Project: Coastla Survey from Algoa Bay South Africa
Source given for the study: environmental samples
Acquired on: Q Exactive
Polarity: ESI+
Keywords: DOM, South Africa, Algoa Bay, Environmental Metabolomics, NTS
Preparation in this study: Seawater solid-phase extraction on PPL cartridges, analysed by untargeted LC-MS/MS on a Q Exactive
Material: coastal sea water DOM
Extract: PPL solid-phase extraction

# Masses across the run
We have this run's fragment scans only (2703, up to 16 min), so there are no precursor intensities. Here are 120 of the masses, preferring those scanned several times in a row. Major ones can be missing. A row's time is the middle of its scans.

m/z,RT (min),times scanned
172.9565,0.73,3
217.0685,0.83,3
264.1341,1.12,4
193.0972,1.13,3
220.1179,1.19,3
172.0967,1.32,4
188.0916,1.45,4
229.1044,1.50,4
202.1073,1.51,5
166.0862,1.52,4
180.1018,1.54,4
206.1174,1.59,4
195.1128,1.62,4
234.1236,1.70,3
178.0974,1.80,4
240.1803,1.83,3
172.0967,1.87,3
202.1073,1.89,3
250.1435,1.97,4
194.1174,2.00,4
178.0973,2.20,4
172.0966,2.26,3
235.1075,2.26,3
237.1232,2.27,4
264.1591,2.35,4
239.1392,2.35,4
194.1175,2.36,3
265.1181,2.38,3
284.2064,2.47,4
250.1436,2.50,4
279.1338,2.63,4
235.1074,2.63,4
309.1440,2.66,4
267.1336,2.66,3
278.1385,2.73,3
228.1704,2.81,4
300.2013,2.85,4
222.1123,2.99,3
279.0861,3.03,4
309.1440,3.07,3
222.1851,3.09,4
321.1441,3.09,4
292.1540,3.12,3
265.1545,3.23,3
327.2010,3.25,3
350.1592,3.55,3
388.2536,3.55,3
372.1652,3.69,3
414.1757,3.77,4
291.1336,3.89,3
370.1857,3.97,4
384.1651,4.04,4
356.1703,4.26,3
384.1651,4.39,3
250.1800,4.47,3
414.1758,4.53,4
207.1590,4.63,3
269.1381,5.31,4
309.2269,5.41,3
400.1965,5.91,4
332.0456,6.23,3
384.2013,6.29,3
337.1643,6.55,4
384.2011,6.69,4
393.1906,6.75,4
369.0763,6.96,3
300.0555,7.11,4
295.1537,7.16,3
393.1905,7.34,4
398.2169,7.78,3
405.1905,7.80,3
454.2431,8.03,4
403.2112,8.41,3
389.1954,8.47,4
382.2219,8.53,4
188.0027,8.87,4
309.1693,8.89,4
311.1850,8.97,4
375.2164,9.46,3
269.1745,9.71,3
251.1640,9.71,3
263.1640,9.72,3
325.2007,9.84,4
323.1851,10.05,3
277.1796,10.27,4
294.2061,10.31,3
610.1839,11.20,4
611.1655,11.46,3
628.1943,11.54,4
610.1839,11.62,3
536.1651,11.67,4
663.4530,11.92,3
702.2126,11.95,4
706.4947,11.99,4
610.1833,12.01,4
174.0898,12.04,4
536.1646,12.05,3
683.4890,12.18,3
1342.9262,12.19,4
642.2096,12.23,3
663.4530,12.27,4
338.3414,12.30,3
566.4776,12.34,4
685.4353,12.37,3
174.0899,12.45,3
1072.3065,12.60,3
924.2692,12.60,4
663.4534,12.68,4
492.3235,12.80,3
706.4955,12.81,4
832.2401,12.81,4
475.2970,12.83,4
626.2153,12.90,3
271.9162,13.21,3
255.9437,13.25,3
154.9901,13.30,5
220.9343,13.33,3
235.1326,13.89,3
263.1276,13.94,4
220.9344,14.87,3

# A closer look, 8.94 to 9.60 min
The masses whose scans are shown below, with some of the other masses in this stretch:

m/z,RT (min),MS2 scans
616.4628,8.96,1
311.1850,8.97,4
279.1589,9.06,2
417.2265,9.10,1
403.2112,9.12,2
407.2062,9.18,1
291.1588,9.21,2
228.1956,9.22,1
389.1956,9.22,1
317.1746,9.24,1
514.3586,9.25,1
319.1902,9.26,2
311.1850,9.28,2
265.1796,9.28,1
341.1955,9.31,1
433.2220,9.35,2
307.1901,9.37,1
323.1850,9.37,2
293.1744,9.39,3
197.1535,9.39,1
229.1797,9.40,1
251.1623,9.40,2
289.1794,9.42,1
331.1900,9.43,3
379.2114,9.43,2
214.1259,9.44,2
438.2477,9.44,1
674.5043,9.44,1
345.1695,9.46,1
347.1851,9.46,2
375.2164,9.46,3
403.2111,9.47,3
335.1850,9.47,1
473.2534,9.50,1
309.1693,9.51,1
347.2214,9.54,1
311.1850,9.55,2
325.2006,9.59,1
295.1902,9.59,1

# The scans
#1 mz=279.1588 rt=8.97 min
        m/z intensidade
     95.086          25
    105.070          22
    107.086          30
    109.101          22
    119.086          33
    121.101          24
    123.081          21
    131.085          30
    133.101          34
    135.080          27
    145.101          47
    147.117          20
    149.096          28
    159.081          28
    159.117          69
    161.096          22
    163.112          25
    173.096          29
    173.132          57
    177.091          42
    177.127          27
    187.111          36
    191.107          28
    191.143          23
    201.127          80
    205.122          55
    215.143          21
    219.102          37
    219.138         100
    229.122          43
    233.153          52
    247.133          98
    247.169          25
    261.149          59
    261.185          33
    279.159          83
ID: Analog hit: a known compound | CC(C(=O)O)=C1CCC2(C)CCC(=O)C(C)C2C1=O | [M+H]+ | delta +14.0157 | +CH2. 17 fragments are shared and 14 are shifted. Ion C16H23O4+, neutral C16H22O4. The formula is firmer than the structure.
Peak formulas, by exact mass:
279.159 = C16H23O4+ precursor
261.149 = C16H21O3+ (H2O lost)
247.133 = C15H19O3+ (CH4O lost)
233.153 = C15H21O2+ (CH2O2 lost)
229.122 = C15H17O2+
219.138 = C14H19O2+ (C2H4O2 lost)
215.143 = C15H19O+ (CH2O2 + H2O lost)
205.122 = C13H17O2+ (C3H6O2 lost)
201.127 = C14H17O+ (C2H6O3 lost)
191.143 = C13H19O+ (C3H4O3 lost)
191.107 = C12H15O2+ (C4H8O2 lost)
187.111 = C13H15O+ (C3H8O3 lost)
177.127 = C12H17O+
177.091 = C11H13O2+
173.132 = C13H17+
163.112 = C11H15O+
159.081 = C11H11O+
147.117 = C11H15+
131.085 = C10H11+
119.086 = C9H11+
109.101 = C8H13+
107.086 = C8H11+
105.070 = C8H9+
95.086 = C7H11+

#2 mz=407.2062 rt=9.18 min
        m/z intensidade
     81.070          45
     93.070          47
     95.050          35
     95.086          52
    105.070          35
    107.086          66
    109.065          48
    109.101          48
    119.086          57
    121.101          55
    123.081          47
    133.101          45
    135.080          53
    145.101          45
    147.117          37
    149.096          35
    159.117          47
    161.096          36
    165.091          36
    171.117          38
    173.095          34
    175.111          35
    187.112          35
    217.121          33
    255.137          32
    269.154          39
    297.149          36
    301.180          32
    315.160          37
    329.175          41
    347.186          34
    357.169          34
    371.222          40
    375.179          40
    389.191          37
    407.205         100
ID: Ion C22H31O7+, likely [M+H]+ of C22H30O7; structure open. Likely class: Prenol lipids.
Peak formulas, by exact mass:
407.205 = C22H31O7+ precursor
357.169 = C21H25O5+
347.186 = C20H27O5+ (C2H4O2 lost)
329.175 = C20H25O4+ (C2H6O3 lost)
315.160 = C19H23O4+ (C3H8O3 lost)
301.180 = C19H25O3+
297.149 = C19H21O3+
269.154 = C18H21O2+
187.112 = C13H15O+
175.111 = C12H15O+
171.117 = C13H15+
165.091 = C10H13O2+
147.117 = C11H15+
119.086 = C9H11+
109.101 = C8H13+
109.065 = C7H9O+
107.086 = C8H11+
105.070 = C8H9+
95.086 = C7H11+
95.050 = C6H7O+
93.070 = C7H9+
81.070 = C6H9+

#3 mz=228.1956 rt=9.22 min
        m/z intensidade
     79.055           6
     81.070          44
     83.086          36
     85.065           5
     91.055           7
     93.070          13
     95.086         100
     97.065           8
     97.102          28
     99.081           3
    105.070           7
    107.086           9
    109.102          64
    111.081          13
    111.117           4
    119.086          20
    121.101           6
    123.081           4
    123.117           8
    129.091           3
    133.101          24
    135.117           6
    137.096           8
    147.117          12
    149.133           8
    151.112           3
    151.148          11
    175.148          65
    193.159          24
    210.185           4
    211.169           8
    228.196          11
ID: The ion is C13H26NO2+. Likely class: Fatty Acyls.
Peak formulas, by exact mass:
228.196 = C13H26NO2+ precursor
211.169 = C13H23O2+ (NH3 lost)
193.159 = C13H21O+ (H2O + NH3 lost)
175.148 = C13H19+ (2 H2O + NH3 lost)
151.148 = C11H19+ (C2H7NO2 lost)
149.133 = C11H17+
147.117 = C11H15+
135.117 = C10H15+
123.117 = C9H15+
119.086 = C9H11+
111.117 = C8H15+
111.081 = C7H11O+
109.102 = C8H13+
107.086 = C8H11+
105.070 = C8H9+
97.102 = C7H13+
97.065 = C6H9O+
95.086 = C7H11+
93.070 = C7H9+
91.055 = C7H7+
85.065 = C5H9O+
83.086 = C6H11+
81.070 = C6H9+
79.055 = C6H7+

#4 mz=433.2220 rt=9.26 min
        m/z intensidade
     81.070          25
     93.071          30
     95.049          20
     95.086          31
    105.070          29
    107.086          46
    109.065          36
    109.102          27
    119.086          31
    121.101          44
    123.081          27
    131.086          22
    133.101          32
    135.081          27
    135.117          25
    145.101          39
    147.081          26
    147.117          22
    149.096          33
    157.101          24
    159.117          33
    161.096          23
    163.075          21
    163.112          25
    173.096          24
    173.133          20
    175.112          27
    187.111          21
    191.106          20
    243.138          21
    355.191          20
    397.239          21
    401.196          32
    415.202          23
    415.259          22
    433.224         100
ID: The ion is C24H33O7+.
Peak formulas, by exact mass:
433.224 = C24H33O7+ precursor
401.196 = C23H29O6+ (CH4O lost)
355.191 = C22H27O4+ (C2H6O3 lost)
243.138 = C16H19O2+
191.106 = C12H15O2+
187.111 = C13H15O+
175.112 = C12H15O+
173.133 = C13H17+
163.112 = C11H15O+
163.075 = C10H11O2+
157.101 = C12H13+
147.117 = C11H15+
147.081 = C10H11O+
135.117 = C10H15+
131.086 = C10H11+
119.086 = C9H11+
109.102 = C8H13+
109.065 = C7H9O+
107.086 = C8H11+
105.070 = C8H9+
95.086 = C7H11+
95.049 = C6H7O+
93.071 = C7H9+
81.070 = C6H9+

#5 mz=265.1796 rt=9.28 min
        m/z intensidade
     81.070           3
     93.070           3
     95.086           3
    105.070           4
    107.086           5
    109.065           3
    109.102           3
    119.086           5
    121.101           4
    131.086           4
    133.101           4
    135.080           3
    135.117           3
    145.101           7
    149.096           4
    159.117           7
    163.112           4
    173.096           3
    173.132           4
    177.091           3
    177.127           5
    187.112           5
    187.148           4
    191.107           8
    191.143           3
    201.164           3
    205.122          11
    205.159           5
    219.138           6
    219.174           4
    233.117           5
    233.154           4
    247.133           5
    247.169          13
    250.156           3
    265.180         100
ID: The ion is C16H25O3+.
Peak formulas, by exact mass:
265.180 = C16H25O3+ precursor
250.156 = C15H22O3+•
247.169 = C16H23O2+ (H2O lost)
233.154 = C15H21O2+ (CH4O lost)
219.174 = C15H23O+ (CH2O2 lost)
219.138 = C14H19O2+ (C2H6O lost)
205.159 = C14H21O+ (C2H4O2 lost)
205.122 = C13H17O2+ (C3H8O lost)
201.164 = C15H21+ (CH2O2 + H2O lost)
191.143 = C13H19O+ (C3H6O2 lost)
191.107 = C12H15O2+ (C4H10O lost)
187.148 = C14H19+ (C2H6O3 lost)
187.112 = C13H15O+
177.127 = C12H17O+ (C4H8O2 lost)
177.091 = C11H13O2+ (C5H12O lost)
173.132 = C13H17+ (C3H8O3 lost)
163.112 = C11H15O+
135.117 = C10H15+
131.086 = C10H11+
119.086 = C9H11+
109.102 = C8H13+
109.065 = C7H9O+
107.086 = C8H11+
105.070 = C8H9+
95.086 = C7H11+
93.070 = C7H9+
81.070 = C6H9+

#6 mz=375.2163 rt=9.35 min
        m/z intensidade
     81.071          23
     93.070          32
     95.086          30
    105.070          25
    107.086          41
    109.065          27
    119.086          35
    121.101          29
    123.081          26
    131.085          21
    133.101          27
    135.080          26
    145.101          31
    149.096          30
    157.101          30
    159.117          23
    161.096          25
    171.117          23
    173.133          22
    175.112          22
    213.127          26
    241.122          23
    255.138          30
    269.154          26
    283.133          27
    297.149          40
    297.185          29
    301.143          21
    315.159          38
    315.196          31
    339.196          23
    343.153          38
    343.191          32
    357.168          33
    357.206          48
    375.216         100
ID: The ion is C22H31O5+.
Peak formulas, by exact mass:
375.216 = C22H31O5+ precursor
357.206 = C22H29O4+ (H2O lost)
343.191 = C21H27O4+ (CH4O lost)
339.196 = C22H27O3+ (2 H2O lost)
315.196 = C20H27O3+ (C2H4O2 lost)
315.159 = C19H23O4+ (C3H8O lost)
301.143 = C18H21O4+ (C4H10O lost)
297.185 = C20H25O2+ (C2H6O3 lost)
297.149 = C19H21O3+
269.154 = C18H21O2+
255.138 = C17H19O2+
241.122 = C16H17O2+
213.127 = C15H17O+
175.112 = C12H15O+
173.133 = C13H17+
171.117 = C13H15+
157.101 = C12H13+
131.085 = C10H11+
119.086 = C9H11+
109.065 = C7H9O+
107.086 = C8H11+
105.070 = C8H9+
95.086 = C7H11+
93.070 = C7H9+
81.071 = C6H9+

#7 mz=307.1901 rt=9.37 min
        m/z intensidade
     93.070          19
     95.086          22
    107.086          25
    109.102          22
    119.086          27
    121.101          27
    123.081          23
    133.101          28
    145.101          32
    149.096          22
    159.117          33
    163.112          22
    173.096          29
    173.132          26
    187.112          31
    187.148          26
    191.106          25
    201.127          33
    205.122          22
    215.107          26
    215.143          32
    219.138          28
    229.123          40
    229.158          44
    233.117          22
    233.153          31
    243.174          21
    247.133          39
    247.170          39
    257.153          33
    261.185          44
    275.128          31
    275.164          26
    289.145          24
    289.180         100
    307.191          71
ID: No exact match. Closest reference: parthenolide, C=C1C(=O)OC2C1CCC(C)=CCCC1(C)OC21 ([M+H]+ 249.1485), shifted by +58.0419 (+C3H6O). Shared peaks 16, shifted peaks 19. Likely C18H26O4, observed as [M+H]+. The link is tentative.
Peak formulas, by exact mass:
307.191 = C18H27O4+ precursor
289.180 = C18H25O3+ (H2O lost)
261.185 = C17H25O2+ (CH2O2 lost)
247.170 = C16H23O2+ (C2H4O2 lost)
247.133 = C15H19O3+ (C3H8O lost)
243.174 = C17H23O+ (CH2O2 + H2O lost)
233.153 = C15H21O2+ (C3H6O2 lost)
233.117 = C14H17O3+ (C4H10O lost)
229.158 = C16H21O+ (C2H6O3 lost)
229.123 = C15H17O2+
219.138 = C14H19O2+ (C4H8O2 lost)
215.143 = C15H19O+ (C3H8O3 lost)
205.122 = C13H17O2+
201.127 = C14H17O+
191.106 = C12H15O2+
187.148 = C14H19+
187.112 = C13H15O+
163.112 = C11H15O+
119.086 = C9H11+
109.102 = C8H13+
107.086 = C8H11+
95.086 = C7H11+
93.070 = C7H9+

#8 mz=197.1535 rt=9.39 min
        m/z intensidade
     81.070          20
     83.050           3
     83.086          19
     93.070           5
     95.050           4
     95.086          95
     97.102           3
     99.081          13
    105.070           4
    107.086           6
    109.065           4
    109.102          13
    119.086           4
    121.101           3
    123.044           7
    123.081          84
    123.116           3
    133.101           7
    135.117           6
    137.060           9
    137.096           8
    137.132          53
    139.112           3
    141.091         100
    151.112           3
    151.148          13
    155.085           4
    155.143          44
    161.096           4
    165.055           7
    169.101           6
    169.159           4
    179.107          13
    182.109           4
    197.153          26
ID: The ion is C12H21O2+.
Peak formulas, by exact mass:
197.153 = C12H21O2+ precursor
169.159 = C11H21O+ (CO lost)
155.143 = C10H19O+ (C2H2O lost)
151.148 = C11H19+ (CH2O2 lost)
141.091 = C8H13O2+ (C4H8 lost)
137.132 = C10H17+ (C2H4O2 lost)
137.096 = C9H13O+ (C3H8O lost)
135.117 = C10H15+ (C2H6O2 lost)
119.086 = C9H11+
109.102 = C8H13+ (C4H8O2 lost)
109.065 = C7H9O+ (C5H12O lost)
107.086 = C8H11+ (C4H10O2 lost)
99.081 = C6H11O+ (C6H10O lost)
95.086 = C7H11+
95.050 = C6H7O+
93.070 = C7H9+
83.086 = C6H11+
81.070 = C6H9+

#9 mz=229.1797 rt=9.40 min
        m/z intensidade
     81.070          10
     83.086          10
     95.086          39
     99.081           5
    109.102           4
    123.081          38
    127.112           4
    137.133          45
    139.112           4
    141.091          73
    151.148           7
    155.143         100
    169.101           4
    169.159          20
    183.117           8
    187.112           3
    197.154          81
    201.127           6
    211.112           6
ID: Ion C13H25O3+, likely [M+H]+ of C13H24O3; structure open.
Peak formulas, by exact mass:
197.154 = C12H21O2+ (CH4O lost)
169.159 = C11H21O+ (C2H4O2 lost)
155.143 = C10H19O+ (C3H6O2 lost)
151.148 = C11H19+ (C2H6O3 lost)
141.091 = C8H13O2+ (C5H12O lost)
139.112 = C9H15O+ (C4H10O2 lost)
137.133 = C10H17+ (C3H8O3 lost)
127.112 = C8H15O+
99.081 = C6H11O+
95.086 = C7H11+
83.086 = C6H11+
81.070 = C6H9+

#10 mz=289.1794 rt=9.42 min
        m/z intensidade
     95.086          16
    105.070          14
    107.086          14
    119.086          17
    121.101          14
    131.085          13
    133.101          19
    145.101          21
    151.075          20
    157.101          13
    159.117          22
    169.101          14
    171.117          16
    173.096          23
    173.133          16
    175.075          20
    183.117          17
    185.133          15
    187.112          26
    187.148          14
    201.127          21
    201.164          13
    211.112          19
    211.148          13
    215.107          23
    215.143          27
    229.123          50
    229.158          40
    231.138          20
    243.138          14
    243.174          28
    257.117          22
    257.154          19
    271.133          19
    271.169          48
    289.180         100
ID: Elutes with scan 7, and the two masses fit one molecule, C18H26O4, as [M+H]+ there and [M+H-H2O]+ here. The ion is then C18H25O3+.
Peak formulas, by exact mass:
289.180 = C18H25O3+ precursor
271.169 = C18H23O2+ (H2O lost)
257.154 = C17H21O2+ (CH4O lost)
243.174 = C17H23O+ (CH2O2 lost)
243.138 = C16H19O2+ (C2H6O lost)
231.138 = C15H19O2+ (C3H6O lost)
229.158 = C16H21O+ (C2H4O2 lost)
229.123 = C15H17O2+ (C3H8O lost)
215.143 = C15H19O+ (C3H6O2 lost)
215.107 = C14H15O2+ (C4H10O lost)
211.148 = C16H19+ (C2H6O3 lost)
211.112 = C15H15O+
201.164 = C15H21+ (C3H4O3 lost)
201.127 = C14H17O+ (C4H8O2 lost)
187.148 = C14H19+
187.112 = C13H15O+
185.133 = C14H17+
183.117 = C14H15+
175.075 = C11H11O2+
173.133 = C13H17+
171.117 = C13H15+
169.101 = C13H13+
157.101 = C12H13+
151.075 = C9H11O2+
131.085 = C10H11+
119.086 = C9H11+
107.086 = C8H11+
105.070 = C8H9+
95.086 = C7H11+

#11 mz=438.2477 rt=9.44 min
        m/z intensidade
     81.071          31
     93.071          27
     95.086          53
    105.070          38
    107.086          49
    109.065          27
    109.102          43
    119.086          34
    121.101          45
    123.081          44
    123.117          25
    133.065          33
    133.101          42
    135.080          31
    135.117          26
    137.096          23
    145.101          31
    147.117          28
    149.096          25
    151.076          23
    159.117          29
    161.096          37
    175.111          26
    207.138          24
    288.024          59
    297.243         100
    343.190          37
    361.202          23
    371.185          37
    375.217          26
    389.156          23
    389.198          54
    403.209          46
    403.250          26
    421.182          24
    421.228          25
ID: Ion C23H36NO7+, likely [M+NH4]+ of C23H32O7; structure open.
Peak formulas, by exact mass:
375.217 = C22H31O5+ (CH5NO2 lost)
371.185 = C22H27O5+
361.202 = C21H29O5+ (C2H7NO2 lost)
343.190 = C21H27O4+
297.243 = C18H33O3+
207.138 = C13H19O2+
175.111 = C12H15O+
151.076 = C9H11O2+
147.117 = C11H15+
137.096 = C9H13O+
135.117 = C10H15+
133.065 = C9H9O+
123.117 = C9H15+
119.086 = C9H11+
109.102 = C8H13+
109.065 = C7H9O+
107.086 = C8H11+
105.070 = C8H9+
95.086 = C7H11+
93.071 = C7H9+
81.071 = C6H9+

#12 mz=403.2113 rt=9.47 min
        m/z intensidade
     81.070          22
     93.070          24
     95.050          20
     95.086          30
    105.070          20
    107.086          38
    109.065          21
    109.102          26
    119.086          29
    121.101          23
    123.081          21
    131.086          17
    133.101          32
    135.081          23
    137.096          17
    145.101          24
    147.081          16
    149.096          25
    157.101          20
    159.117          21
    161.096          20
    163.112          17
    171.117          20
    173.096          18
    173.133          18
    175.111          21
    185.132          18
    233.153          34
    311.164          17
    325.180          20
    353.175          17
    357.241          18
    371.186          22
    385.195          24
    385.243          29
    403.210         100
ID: Appears at about the same time as scan 11, and together they fit one molecule, C23H32O7, as [M+NH4]+ there and [M+H-H2O]+ here. So this ion is probably C23H31O6+.
Peak formulas, by exact mass:
403.210 = C23H31O6+ precursor
371.186 = C22H27O5+ (CH4O lost)
353.175 = C22H25O4+
325.180 = C21H25O3+ (C2H6O3 lost)
311.164 = C20H23O3+ (C3H8O3 lost)
233.153 = C15H21O2+
185.132 = C14H17+
175.111 = C12H15O+
173.133 = C13H17+
171.117 = C13H15+
163.112 = C11H15O+
157.101 = C12H13+
147.081 = C10H11O+
137.096 = C9H13O+
131.086 = C10H11+
119.086 = C9H11+
109.102 = C8H13+
109.065 = C7H9O+
107.086 = C8H11+
105.070 = C8H9+
95.086 = C7H11+
95.050 = C6H7O+
93.070 = C7H9+
81.070 = C6H9+

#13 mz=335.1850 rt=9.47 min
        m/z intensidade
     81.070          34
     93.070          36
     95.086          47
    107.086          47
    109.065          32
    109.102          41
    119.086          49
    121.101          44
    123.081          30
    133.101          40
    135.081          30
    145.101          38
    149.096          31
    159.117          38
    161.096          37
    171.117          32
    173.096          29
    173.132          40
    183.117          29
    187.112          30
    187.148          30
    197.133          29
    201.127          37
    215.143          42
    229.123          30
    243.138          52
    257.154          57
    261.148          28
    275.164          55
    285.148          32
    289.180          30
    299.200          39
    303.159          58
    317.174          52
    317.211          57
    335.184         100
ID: The ion is C19H27O5+.
Peak formulas, by exact mass:
335.184 = C19H27O5+ precursor
317.174 = C19H25O4+ (H2O lost)
303.159 = C18H23O4+ (CH4O lost)
289.180 = C18H25O3+ (CH2O2 lost)
285.148 = C18H21O3+
275.164 = C17H23O3+ (C2H4O2 lost)
261.148 = C16H21O3+ (C3H6O2 lost)
257.154 = C17H21O2+ (C2H6O3 lost)
243.138 = C16H19O2+ (C3H8O3 lost)
229.123 = C15H17O2+
215.143 = C15H19O+
201.127 = C14H17O+
197.133 = C15H17+
187.148 = C14H19+
187.112 = C13H15O+
183.117 = C14H15+
173.132 = C13H17+
171.117 = C13H15+
119.086 = C9H11+
109.102 = C8H13+
109.065 = C7H9O+
107.086 = C8H11+
95.086 = C7H11+
93.070 = C7H9+
81.070 = C6H9+

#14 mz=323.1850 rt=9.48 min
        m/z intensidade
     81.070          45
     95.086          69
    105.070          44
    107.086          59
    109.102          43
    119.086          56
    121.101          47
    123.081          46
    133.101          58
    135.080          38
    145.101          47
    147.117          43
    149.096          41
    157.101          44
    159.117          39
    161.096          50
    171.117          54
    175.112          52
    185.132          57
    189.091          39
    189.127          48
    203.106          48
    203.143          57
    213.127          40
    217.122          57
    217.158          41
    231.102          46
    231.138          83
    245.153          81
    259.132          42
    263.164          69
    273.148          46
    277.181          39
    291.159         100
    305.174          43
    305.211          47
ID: The ion is C18H27O5+.
Peak formulas, by exact mass:
305.174 = C18H25O4+ (H2O lost)
291.159 = C17H23O4+ (CH4O lost)
277.181 = C17H25O3+ (CH2O2 lost)
273.148 = C17H21O3+
263.164 = C16H23O3+ (C2H4O2 lost)
259.132 = C16H19O3+
245.153 = C16H21O2+ (C2H6O3 lost)
231.138 = C15H19O2+ (C3H8O3 lost)
217.122 = C14H17O2+
213.127 = C15H17O+
203.143 = C14H19O+
203.106 = C13H15O2+
189.127 = C13H17O+
189.091 = C12H13O2+
185.132 = C14H17+
175.112 = C12H15O+
171.117 = C13H15+
157.101 = C12H13+
147.117 = C11H15+
119.086 = C9H11+
109.102 = C8H13+
107.086 = C8H11+
105.070 = C8H9+
95.086 = C7H11+
81.070 = C6H9+

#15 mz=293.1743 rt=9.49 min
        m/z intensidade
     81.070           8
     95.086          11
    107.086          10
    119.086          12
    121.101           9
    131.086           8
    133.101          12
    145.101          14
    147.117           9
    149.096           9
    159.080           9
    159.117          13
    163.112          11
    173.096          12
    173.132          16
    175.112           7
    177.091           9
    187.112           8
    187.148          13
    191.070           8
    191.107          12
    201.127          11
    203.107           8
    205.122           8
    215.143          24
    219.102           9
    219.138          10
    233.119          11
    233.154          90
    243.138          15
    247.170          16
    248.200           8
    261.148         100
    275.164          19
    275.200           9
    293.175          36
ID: The ion is C17H25O4+.
Peak formulas, by exact mass:
293.175 = C17H25O4+ precursor
275.164 = C17H23O3+ (H2O lost)
261.148 = C16H21O3+ (CH4O lost)
247.170 = C16H23O2+ (CH2O2 lost)
243.138 = C16H19O2+
233.154 = C15H21O2+ (C2H4O2 lost)
219.138 = C14H19O2+ (C3H6O2 lost)
219.102 = C13H15O3+ (C4H10O lost)
215.143 = C15H19O+ (C2H6O3 lost)
205.122 = C13H17O2+ (C4H8O2 lost)
203.107 = C13H15O2+ (C4H10O2 lost)
201.127 = C14H17O+ (C3H8O3 lost)
191.107 = C12H15O2+
191.070 = C11H11O3+
187.148 = C14H19+
187.112 = C13H15O+
177.091 = C11H13O2+
175.112 = C12H15O+
173.132 = C13H17+
163.112 = C11H15O+
159.080 = C11H11O+
147.117 = C11H15+
131.086 = C10H11+
119.086 = C9H11+
107.086 = C8H11+
95.086 = C7H11+
81.070 = C6H9+

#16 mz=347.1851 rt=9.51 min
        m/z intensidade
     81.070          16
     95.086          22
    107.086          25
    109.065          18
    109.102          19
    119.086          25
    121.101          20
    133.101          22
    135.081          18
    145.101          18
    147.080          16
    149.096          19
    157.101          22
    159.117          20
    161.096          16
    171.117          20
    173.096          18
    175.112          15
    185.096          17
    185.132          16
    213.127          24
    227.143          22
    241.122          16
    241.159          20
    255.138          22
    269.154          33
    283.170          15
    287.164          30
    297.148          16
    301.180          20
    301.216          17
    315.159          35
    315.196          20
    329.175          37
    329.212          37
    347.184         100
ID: The ion is C20H27O5+.
Peak formulas, by exact mass:
347.184 = C20H27O5+ precursor
329.175 = C20H25O4+ (H2O lost)
315.159 = C19H23O4+ (CH4O lost)
301.180 = C19H25O3+ (CH2O2 lost)
297.148 = C19H21O3+
287.164 = C18H23O3+ (C2H4O2 lost)
283.170 = C19H23O2+ (CH2O2 + H2O lost)
269.154 = C18H21O2+ (C2H6O3 lost)
255.138 = C17H19O2+ (C3H8O3 lost)
241.159 = C17H21O+
241.122 = C16H17O2+
227.143 = C16H19O+
213.127 = C15H17O+
185.132 = C14H17+
185.096 = C13H13O+
175.112 = C12H15O+
171.117 = C13H15+
157.101 = C12H13+
147.080 = C10H11O+
119.086 = C9H11+
109.102 = C8H13+
109.065 = C7H9O+
107.086 = C8H11+
95.086 = C7H11+
81.070 = C6H9+

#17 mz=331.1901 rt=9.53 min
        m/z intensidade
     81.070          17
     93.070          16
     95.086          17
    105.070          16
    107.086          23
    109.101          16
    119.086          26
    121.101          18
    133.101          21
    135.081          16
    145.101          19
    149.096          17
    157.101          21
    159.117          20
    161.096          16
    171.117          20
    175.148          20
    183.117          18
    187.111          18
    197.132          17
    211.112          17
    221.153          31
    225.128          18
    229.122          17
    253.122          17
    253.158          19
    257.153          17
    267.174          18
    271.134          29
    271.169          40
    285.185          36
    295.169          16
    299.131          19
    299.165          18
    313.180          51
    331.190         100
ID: The ion is C20H27O4+.
Peak formulas, by exact mass:
331.190 = C20H27O4+ precursor
313.180 = C20H25O3+ (H2O lost)
299.165 = C19H23O3+ (CH4O lost)
295.169 = C20H23O2+ (2 H2O lost)
285.185 = C19H25O2+ (CH2O2 lost)
271.169 = C18H23O2+ (C2H4O2 lost)
271.134 = C17H19O3+ (C3H8O lost)
267.174 = C19H23O+ (CH2O2 + H2O lost)
257.153 = C17H21O2+ (C3H6O2 lost)
253.158 = C18H21O+ (C2H6O3 lost)
253.122 = C17H17O2+
229.122 = C15H17O2+
225.128 = C16H17O+
221.153 = C14H21O2+
211.112 = C15H15O+
197.132 = C15H17+
187.111 = C13H15O+
183.117 = C14H15+
175.148 = C13H19+
171.117 = C13H15+
157.101 = C12H13+
119.086 = C9H11+
109.101 = C8H13+
107.086 = C8H11+
105.070 = C8H9+
95.086 = C7H11+
93.070 = C7H9+
81.070 = C6H9+

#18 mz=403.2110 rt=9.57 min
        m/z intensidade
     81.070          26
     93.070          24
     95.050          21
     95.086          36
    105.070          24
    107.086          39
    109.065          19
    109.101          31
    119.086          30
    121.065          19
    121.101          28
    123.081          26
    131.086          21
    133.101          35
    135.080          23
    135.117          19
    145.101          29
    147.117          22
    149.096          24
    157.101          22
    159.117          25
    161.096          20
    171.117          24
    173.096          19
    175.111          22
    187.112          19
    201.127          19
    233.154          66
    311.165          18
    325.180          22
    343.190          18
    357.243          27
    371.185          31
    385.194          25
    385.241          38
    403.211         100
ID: Elutes with scan 11, and the two masses fit one molecule, C23H32O7, as [M+NH4]+ there and [M+H-H2O]+ here. So this ion is probably C23H31O6+.
Peak formulas, by exact mass:
403.211 = C23H31O6+ precursor
371.185 = C22H27O5+ (CH4O lost)
343.190 = C21H27O4+ (C2H4O2 lost)
325.180 = C21H25O3+ (C2H6O3 lost)
311.165 = C20H23O3+ (C3H8O3 lost)
233.154 = C15H21O2+
201.127 = C14H17O+
187.112 = C13H15O+
175.111 = C12H15O+
171.117 = C13H15+
157.101 = C12H13+
147.117 = C11H15+
135.117 = C10H15+
131.086 = C10H11+
121.065 = C8H9O+
119.086 = C9H11+
109.101 = C8H13+
109.065 = C7H9O+
107.086 = C8H11+
105.070 = C8H9+
95.086 = C7H11+
95.050 = C6H7O+
93.070 = C7H9+
81.070 = C6H9+

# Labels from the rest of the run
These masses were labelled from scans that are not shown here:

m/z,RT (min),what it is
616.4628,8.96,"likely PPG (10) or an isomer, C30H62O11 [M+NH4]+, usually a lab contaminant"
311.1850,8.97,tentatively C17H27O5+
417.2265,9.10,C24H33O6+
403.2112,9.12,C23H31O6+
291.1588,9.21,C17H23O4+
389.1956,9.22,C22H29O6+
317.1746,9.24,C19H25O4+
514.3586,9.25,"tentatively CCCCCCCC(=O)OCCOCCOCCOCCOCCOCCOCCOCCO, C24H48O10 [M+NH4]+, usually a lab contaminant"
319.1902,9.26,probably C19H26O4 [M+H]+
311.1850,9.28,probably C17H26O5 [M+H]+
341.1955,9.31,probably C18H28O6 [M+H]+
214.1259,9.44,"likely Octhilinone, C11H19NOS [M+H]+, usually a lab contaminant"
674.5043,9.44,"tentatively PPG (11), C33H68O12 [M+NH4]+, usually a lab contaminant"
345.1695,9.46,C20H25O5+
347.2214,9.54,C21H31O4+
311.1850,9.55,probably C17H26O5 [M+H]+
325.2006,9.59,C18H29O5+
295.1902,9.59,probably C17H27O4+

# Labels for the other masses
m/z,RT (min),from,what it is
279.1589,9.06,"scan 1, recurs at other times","probably C16H22O4 [M+H]+ (perhaps background, or a peak's tail)"
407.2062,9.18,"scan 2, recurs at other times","probably C22H30O7 [M+H]+ (perhaps background, or a peak's tail)"
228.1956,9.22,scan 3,C13H26NO2+
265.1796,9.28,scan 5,C16H25O3+
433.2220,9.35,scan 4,C24H33O7+
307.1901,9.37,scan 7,probably C18H26O4 [M+H]+
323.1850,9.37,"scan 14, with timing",probably [M+H-H2O]+ of the molecule that gives 341.1955 (C18H28O6)
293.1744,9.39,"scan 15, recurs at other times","C17H25O4+ (perhaps background, or a peak's tail)"
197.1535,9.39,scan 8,C12H21O2+
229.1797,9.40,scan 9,probably C13H24O3 [M+H]+
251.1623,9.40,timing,probably [M+Na]+ of the molecule that gives 229.1797 (C13H24O3)
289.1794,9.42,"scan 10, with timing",probably [M+H-H2O]+ of the molecule that gives 307.1901 (C18H26O4)
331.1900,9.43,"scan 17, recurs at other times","C20H27O4+ (perhaps background, or a peak's tail)"
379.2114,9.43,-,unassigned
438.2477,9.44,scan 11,probably C23H32O7 [M+NH4]+
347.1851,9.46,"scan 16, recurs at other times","C20H27O5+ (perhaps background, or a peak's tail)"
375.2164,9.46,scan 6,C22H31O5+
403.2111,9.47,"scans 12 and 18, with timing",probably [M+H-H2O]+ of the molecule that gives 438.2477 (C23H32O7)
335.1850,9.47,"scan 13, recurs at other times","C19H27O5+ (perhaps background, or a peak's tail)"
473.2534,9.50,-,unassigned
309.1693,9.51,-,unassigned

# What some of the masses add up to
- At 9.31 min, 2 masses probably come from one molecule, C18H28O6: 341.1955 [M+H]+ and 323.1850 [M+H-H2O]+.
- At 9.37 min, 2 masses probably come from one molecule, C18H26O4: 307.1901 [M+H]+ and 289.1794 [M+H-H2O]+.
- At 9.40 min, 2 masses probably come from one molecule, C13H24O3: 229.1797 [M+H]+ and 251.1623 [M+Na]+.
- At 9.44 min, 2 masses probably come from one molecule, C23H32O7: 438.2477 [M+NH4]+ and 403.2111 [M+H-H2O]+.